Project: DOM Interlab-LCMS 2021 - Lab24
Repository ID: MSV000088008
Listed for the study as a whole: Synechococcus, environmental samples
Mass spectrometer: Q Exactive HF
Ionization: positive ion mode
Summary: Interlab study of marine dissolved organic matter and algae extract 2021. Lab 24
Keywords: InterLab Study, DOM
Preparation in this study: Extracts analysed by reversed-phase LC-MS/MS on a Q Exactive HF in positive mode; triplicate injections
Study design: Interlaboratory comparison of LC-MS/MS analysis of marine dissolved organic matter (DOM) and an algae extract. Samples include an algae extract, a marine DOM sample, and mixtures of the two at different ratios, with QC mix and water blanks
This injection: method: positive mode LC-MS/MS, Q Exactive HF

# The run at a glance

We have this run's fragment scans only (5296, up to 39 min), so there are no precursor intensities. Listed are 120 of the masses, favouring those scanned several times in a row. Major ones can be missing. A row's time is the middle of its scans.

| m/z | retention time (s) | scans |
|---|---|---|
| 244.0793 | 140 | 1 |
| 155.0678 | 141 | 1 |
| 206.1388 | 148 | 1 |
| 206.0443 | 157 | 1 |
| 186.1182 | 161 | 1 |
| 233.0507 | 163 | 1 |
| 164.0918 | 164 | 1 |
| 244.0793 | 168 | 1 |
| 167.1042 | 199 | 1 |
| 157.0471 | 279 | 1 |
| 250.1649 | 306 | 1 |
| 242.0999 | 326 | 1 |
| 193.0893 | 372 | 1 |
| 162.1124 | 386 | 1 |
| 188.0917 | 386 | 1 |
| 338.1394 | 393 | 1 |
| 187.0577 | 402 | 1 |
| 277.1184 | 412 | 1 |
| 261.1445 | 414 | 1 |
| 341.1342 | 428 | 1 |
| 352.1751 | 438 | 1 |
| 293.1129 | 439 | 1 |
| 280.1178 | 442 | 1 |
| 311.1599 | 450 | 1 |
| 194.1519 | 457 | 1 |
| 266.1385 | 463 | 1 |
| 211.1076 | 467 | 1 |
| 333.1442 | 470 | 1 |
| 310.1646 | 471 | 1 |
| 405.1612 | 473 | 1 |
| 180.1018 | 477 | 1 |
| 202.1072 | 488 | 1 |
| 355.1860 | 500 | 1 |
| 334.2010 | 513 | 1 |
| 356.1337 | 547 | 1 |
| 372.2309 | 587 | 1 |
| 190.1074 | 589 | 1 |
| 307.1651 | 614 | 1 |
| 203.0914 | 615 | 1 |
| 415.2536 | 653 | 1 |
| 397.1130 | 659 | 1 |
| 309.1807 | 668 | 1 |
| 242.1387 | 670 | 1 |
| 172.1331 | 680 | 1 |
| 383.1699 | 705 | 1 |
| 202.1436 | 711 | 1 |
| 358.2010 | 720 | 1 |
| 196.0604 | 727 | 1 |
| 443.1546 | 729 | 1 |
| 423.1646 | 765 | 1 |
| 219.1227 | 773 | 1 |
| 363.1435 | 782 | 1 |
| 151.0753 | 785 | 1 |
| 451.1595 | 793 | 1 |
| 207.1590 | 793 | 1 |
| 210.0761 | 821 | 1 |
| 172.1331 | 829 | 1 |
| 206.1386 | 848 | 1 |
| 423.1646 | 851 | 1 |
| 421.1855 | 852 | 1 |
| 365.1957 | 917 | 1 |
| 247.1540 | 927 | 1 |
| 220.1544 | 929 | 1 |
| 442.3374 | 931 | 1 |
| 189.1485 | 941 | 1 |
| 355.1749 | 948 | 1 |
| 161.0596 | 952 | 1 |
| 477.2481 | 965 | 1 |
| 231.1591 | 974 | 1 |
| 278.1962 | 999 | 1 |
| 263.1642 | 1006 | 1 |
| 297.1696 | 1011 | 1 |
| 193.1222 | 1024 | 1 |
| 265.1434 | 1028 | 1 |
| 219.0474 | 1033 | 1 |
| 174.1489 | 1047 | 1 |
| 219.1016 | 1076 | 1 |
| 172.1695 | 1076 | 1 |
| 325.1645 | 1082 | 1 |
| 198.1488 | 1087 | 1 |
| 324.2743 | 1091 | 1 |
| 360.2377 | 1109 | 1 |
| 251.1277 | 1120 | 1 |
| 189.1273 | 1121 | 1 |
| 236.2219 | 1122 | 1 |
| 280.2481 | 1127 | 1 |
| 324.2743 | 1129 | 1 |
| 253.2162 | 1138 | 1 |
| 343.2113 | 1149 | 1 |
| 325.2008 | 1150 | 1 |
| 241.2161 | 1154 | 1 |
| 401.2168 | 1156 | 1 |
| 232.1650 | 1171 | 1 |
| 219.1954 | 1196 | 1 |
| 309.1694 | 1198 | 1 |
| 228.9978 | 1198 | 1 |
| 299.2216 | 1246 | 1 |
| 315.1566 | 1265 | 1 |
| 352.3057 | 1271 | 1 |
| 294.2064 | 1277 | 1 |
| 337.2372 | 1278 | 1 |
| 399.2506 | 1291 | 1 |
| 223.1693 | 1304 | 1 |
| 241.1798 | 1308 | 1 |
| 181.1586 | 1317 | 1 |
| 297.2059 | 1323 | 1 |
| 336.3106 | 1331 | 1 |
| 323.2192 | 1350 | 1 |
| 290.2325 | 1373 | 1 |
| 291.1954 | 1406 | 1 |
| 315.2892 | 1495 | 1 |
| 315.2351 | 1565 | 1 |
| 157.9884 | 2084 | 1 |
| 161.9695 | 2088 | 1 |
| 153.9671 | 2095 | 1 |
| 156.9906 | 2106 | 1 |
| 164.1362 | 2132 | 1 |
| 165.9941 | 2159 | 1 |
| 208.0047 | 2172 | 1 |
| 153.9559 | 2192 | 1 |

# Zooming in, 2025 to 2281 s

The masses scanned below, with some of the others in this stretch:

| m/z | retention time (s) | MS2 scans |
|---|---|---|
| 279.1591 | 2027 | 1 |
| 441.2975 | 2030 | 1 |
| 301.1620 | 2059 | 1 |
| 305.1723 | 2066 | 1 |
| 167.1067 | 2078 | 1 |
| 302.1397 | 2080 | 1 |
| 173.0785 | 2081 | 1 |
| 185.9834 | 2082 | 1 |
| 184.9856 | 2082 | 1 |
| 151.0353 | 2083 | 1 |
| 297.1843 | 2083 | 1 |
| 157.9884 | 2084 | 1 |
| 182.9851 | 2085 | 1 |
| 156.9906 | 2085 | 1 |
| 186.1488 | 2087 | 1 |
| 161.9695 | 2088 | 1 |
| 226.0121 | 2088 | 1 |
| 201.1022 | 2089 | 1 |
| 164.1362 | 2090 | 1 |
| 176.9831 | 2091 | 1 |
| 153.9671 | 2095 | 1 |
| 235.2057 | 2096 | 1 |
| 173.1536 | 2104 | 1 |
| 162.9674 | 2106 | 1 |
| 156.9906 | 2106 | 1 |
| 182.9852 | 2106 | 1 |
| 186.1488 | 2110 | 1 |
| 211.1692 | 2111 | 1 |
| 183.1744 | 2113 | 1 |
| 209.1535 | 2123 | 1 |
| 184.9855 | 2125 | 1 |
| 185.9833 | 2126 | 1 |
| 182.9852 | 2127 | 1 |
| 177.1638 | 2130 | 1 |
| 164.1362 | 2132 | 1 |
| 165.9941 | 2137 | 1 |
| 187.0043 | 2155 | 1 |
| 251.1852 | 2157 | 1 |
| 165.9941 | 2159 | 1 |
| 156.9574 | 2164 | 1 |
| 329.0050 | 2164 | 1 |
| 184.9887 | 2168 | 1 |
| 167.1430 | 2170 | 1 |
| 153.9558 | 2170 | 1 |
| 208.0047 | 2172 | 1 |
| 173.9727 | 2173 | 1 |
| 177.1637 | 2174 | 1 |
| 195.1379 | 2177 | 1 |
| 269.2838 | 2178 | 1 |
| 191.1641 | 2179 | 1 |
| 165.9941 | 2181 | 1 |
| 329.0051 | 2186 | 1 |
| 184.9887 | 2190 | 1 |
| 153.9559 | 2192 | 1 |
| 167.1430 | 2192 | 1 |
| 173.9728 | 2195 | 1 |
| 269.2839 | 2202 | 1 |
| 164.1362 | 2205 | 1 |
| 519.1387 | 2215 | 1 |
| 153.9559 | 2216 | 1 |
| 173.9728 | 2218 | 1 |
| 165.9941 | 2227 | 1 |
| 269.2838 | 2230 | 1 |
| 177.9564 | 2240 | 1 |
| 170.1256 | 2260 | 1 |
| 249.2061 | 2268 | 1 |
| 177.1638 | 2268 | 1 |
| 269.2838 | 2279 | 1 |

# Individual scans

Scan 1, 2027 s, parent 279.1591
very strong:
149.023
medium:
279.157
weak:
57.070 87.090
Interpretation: C16H23O4+; most likely C16H22O4 as [M+H]+. No structure assigned.
Peaks:
- 279.157 C16H23O4+ (precursor)
- 149.023 C8H5O3+
- 57.070 C4H9+
Candidates for C16H22O4 [M+H]+, with the chance of each:
- 26% Dibutyl phthalate, CCCCOC(=O)c1ccccc1C(=O)OCCCC
- 18% Diisobutyl phthalate, CC(C)COC(=O)c1ccccc1C(=O)OCC(C)C
- 5% MEHP, CCCCC(CC)COC(=O)c1ccccc1C(=O)O
- 4% Octyl hydrogen phthalate, CCCCCCCCOC(=O)c1ccccc1C(=O)O
- 47% something else

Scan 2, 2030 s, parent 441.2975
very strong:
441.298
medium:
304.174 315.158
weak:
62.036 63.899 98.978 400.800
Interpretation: The ion is C26H42NaO4+. Another ion of the same compound would help confirm this.

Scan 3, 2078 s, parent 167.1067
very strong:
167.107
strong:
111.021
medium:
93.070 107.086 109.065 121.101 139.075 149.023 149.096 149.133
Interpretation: C10H15O2+; most likely C10H14O2 as [M+H]+. No structure assigned.
Peaks:
- 167.107 C10H15O2+ (precursor)
- 149.096 C10H13O+ (H2O lost)
- 139.075 C8H11O2+ (C2H4 lost)
- 121.101 C9H13+ (CH2O2 lost)
- 109.065 C7H9O+ (C3H6O lost)
- 107.086 C8H11+ (C2H4O2 lost)
- 93.070 C7H9+ (C3H6O2 lost)

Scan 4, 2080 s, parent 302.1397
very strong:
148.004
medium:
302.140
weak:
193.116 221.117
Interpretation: [M+Na]+ of C12H25NO4S; a weak lead is Tau-C10:0, CCCCCCCCCC(=O)NCCS(=O)(=O)O or something close to it. Another ion of the same compound would help confirm this.

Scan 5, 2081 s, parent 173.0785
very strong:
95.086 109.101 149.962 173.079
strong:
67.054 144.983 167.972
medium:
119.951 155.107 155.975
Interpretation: Tentative composition C6H14NaO4+. Another ion of the same compound would help confirm this. Some main peaks are unassigned, so the spectrum may be mixed.

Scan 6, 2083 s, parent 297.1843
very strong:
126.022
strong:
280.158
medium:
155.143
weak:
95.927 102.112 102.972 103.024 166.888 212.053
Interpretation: Comes out with scan 4, and together they fit one molecule, C12H25NO4S, as [M+Na]+ there and [M+NH4]+ here. [M+NH4]+ of C12H25NO4S; a weak lead is Tau-C10:0, CCCCCCCCCC(=O)NCCS(=O)(=O)O or something close to it. Likely class: Fatty Acyls.
Peaks:
- 280.158 C12H26NO4S+ (NH3 lost)
- 155.143 C10H19O+
- 126.022 C2H8NO3S+
Candidates for C12H25NO4S [M+NH4]+, with the chance of each:
- 43% Tau-C10:0, CCCCCCCCCC(=O)NCCS(=O)(=O)O
- 57% something else

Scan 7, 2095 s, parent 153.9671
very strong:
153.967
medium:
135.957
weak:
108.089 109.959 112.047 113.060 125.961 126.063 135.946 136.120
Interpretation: Neutral losses: H2O to 135.957.

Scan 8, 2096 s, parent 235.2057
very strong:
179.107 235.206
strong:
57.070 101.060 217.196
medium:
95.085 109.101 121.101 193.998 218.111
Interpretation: Tentative composition C16H27O+. This spectrum alone may not be enough to confirm it.

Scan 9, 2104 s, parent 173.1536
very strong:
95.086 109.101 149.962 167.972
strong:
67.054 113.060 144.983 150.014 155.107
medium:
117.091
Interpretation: C10H21O2+; most likely C10H20O2 as [M+H]+. No structure assigned. Some main peaks are unassigned, so the spectrum may be mixed.

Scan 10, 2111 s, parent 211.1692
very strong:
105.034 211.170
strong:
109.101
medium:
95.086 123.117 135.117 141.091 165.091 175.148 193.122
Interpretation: The ion is C13H23O2+.
Peaks:
- 211.170 C13H23O2+ (precursor)
- 175.148 C13H19+ (2 H2O lost)
- 141.091 C8H13O2+ (C5H10 lost)
- 135.117 C10H15+ (C3H8O2 lost)
- 123.117 C9H15+ (C4H8O2 lost)
- 109.101 C8H13+
- 95.086 C7H11+

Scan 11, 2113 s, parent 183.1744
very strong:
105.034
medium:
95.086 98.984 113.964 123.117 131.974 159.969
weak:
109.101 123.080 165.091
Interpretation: C12H23O+; most likely C12H22O as [M+H]+. No structure assigned. Some main peaks are unassigned, so the spectrum may be mixed.

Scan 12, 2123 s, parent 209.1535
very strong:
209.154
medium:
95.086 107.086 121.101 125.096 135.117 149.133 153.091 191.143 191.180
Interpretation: The ion is C13H21O2+.
Peaks:
- 209.154 C13H21O2+ (precursor)
- 191.143 C13H19O+ (H2O lost)
- 153.091 C9H13O2+ (C4H8 lost)
- 149.133 C11H17+ (C2H4O2 lost)
- 135.117 C10H15+ (C3H6O2 lost)
- 125.096 C8H13O+ (C5H8O lost)
- 121.101 C9H13+ (C4H8O2 lost)
- 107.086 C8H11+
- 95.086 C7H11+

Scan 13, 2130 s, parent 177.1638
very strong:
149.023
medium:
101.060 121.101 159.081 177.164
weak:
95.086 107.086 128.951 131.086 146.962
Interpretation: Tentative composition C13H21+. This spectrum alone may not be enough to confirm it. Some main peaks are unassigned, so the spectrum may be mixed.

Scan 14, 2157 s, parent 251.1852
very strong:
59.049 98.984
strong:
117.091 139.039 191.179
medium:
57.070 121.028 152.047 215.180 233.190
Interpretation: [M+H]+ of C12H26O5; a weak lead is Tetrapropylene glycol, CC(O)COC(C)COC(C)COC(C)CO or something close to it.

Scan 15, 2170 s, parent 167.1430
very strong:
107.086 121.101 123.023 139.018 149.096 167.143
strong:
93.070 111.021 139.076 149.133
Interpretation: The ion is C11H19O+.

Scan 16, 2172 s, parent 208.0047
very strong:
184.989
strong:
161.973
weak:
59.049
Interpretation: Reads as inorganic or metal-containing ion. This scan alone may not settle the call.

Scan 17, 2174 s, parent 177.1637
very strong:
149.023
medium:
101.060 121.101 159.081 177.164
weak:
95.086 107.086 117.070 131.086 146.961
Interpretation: Tentative composition C13H21+. This spectrum alone may not be enough to confirm it. Some main peaks are unassigned, so the spectrum may be mixed.

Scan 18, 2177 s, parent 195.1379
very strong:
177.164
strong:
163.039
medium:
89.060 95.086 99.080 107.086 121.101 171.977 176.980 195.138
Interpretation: C12H19O2+; most likely C12H18O2 as [M+H]+. No structure assigned. Some main peaks are unassigned, so the spectrum may be mixed.

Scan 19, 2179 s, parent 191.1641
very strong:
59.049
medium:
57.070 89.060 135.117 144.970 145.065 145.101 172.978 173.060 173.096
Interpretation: C10H23O3+; most likely C10H22O3 as [M+H]+. No structure assigned.
Peaks:
- 89.060 C4H9O2+
- 59.049 C3H7O+
- 57.070 C4H9+

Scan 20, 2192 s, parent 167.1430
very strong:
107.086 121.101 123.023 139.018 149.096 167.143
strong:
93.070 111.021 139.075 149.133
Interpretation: The ion is C11H19O+.

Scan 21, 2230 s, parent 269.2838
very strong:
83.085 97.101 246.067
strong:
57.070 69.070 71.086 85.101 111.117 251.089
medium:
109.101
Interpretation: C18H37O+; most likely C18H36O as [M+H]+. No structure assigned.
Peaks:
- 111.117 C8H15+
- 109.101 C8H13+
- 97.101 C7H13+
- 85.101 C6H13+
- 83.085 C6H11+
- 71.086 C5H11+
- 69.070 C5H9+
- 57.070 C4H9+

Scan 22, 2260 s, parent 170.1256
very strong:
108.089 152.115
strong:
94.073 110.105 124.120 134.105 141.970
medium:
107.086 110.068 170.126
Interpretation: The ion is C10H17O2+. What was isolated is the M+1 isotope of that ion.

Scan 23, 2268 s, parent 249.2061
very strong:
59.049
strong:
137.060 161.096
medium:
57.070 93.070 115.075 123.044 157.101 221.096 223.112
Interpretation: C13H29O4+; most likely C13H28O4 as [M+H]+. No structure assigned.

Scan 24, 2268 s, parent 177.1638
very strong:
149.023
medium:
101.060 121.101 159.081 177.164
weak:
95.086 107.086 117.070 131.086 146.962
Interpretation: Tentative composition C13H21+. This spectrum alone may not be enough to confirm it. Some main peaks are unassigned, so the spectrum may be mixed.

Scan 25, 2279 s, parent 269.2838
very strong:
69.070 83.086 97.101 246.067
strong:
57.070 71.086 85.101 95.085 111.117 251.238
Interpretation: Tentatively the lipid FOH 18:1 (C18H36O, [M+H]+).
Peaks:
- 111.117 C8H15+
- 97.101 C7H13+
- 95.085 C7H11+
- 85.101 C6H13+
- 83.086 C6H11+
- 71.086 C5H11+
- 69.070 C5H9+
- 57.070 C4H9+

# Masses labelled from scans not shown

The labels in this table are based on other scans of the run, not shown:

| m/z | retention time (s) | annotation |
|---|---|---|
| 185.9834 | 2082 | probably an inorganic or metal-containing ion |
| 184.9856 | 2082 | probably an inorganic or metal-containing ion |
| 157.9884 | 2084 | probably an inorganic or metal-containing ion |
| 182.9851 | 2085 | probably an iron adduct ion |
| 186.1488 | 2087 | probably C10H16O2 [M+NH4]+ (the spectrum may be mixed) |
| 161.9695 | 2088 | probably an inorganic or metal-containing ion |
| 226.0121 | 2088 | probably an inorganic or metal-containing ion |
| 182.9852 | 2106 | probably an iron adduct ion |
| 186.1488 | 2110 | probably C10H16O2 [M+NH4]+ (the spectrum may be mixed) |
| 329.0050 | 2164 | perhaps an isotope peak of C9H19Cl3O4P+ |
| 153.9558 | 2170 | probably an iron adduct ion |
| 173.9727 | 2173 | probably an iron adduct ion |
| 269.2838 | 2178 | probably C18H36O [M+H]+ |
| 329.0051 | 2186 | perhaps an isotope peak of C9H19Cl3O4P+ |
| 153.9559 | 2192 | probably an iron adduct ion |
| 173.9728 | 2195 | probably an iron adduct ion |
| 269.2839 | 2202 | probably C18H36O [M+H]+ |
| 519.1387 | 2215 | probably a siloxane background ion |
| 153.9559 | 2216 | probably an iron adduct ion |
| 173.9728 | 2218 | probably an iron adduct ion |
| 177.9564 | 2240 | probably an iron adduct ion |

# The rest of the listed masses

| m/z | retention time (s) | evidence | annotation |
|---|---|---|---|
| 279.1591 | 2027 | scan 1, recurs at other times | probably C16H22O4 [M+H]+ (perhaps background, or a peak's tail) |
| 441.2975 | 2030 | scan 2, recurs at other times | probably C26H42NaO4+ (perhaps background, or a peak's tail) |
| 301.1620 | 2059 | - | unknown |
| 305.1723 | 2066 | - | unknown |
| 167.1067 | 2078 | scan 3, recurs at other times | probably C10H14O2 [M+H]+ (perhaps background, or a peak's tail) |
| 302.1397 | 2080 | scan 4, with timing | probably [M+Na]+ of the molecule that gives 297.1843 (tentatively Tau-C10:0 or an isomer) |
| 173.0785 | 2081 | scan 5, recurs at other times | tentatively C6H14NaO4+ (the spectrum may be mixed) (perhaps background, or a peak's tail) |
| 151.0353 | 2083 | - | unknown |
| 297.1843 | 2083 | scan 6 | tentatively Tau-C10:0 or an isomer, C12H25NO4S [M+NH4]+ |
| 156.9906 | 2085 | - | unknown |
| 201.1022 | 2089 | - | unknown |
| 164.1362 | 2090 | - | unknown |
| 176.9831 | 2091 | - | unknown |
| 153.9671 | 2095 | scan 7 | unknown |
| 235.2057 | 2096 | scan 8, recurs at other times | tentatively C16H27O+ (perhaps background, or a peak's tail) |
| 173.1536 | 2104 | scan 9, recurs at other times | probably C10H20O2 [M+H]+ (the spectrum may be mixed) (perhaps background, or a peak's tail) |
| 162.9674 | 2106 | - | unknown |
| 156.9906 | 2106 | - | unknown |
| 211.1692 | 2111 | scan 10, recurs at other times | C13H23O2+ (perhaps background, or a peak's tail) |
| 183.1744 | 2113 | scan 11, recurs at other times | probably C12H22O [M+H]+ (the spectrum may be mixed) (perhaps background, or a peak's tail) |
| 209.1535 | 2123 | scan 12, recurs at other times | C13H21O2+ (perhaps background, or a peak's tail) |
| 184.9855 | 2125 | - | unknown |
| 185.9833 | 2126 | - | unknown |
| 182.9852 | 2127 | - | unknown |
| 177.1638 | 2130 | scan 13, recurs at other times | tentatively C13H21+ (the spectrum may be mixed) (perhaps background, or a peak's tail) |
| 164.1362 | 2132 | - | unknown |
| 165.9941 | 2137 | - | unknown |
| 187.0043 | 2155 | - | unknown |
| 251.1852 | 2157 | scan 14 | tentatively Tetrapropylene glycol or an isomer, C12H26O5 [M+H]+, usually a lab contaminant |
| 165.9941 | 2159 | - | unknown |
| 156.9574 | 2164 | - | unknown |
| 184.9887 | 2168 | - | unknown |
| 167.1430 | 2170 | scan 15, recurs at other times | probably C11H19O+ (perhaps background, or a peak's tail) |
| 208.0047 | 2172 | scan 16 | probably an inorganic or metal-containing ion |
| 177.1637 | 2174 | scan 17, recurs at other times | tentatively C13H21+ (the spectrum may be mixed) (perhaps background, or a peak's tail) |
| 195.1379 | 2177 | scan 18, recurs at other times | probably C12H18O2 [M+H]+ (the spectrum may be mixed) (perhaps background, or a peak's tail) |
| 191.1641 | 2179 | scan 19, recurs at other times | probably C10H22O3 [M+H]+ (perhaps background, or a peak's tail) |
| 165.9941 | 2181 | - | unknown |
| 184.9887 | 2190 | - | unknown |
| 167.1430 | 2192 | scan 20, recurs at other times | probably C11H19O+ (perhaps background, or a peak's tail) |
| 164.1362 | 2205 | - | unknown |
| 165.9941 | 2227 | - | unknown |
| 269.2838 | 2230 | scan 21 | probably C18H36O [M+H]+ |
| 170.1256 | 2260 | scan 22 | perhaps an isotope peak of C10H17O2+ |
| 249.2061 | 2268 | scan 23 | probably C13H28O4 [M+H]+ |
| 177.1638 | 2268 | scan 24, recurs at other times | tentatively C13H21+ (the spectrum may be mixed) (perhaps background, or a peak's tail) |
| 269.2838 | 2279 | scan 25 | tentatively FOH 18:1, C18H36O [M+H]+ |

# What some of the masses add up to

- At 2083 s, 2 masses probably come from one molecule, tentatively Tau-C10:0 or an isomer (C12H25NO4S): 297.1843 [M+NH4]+ and 302.1397 [M+Na]+.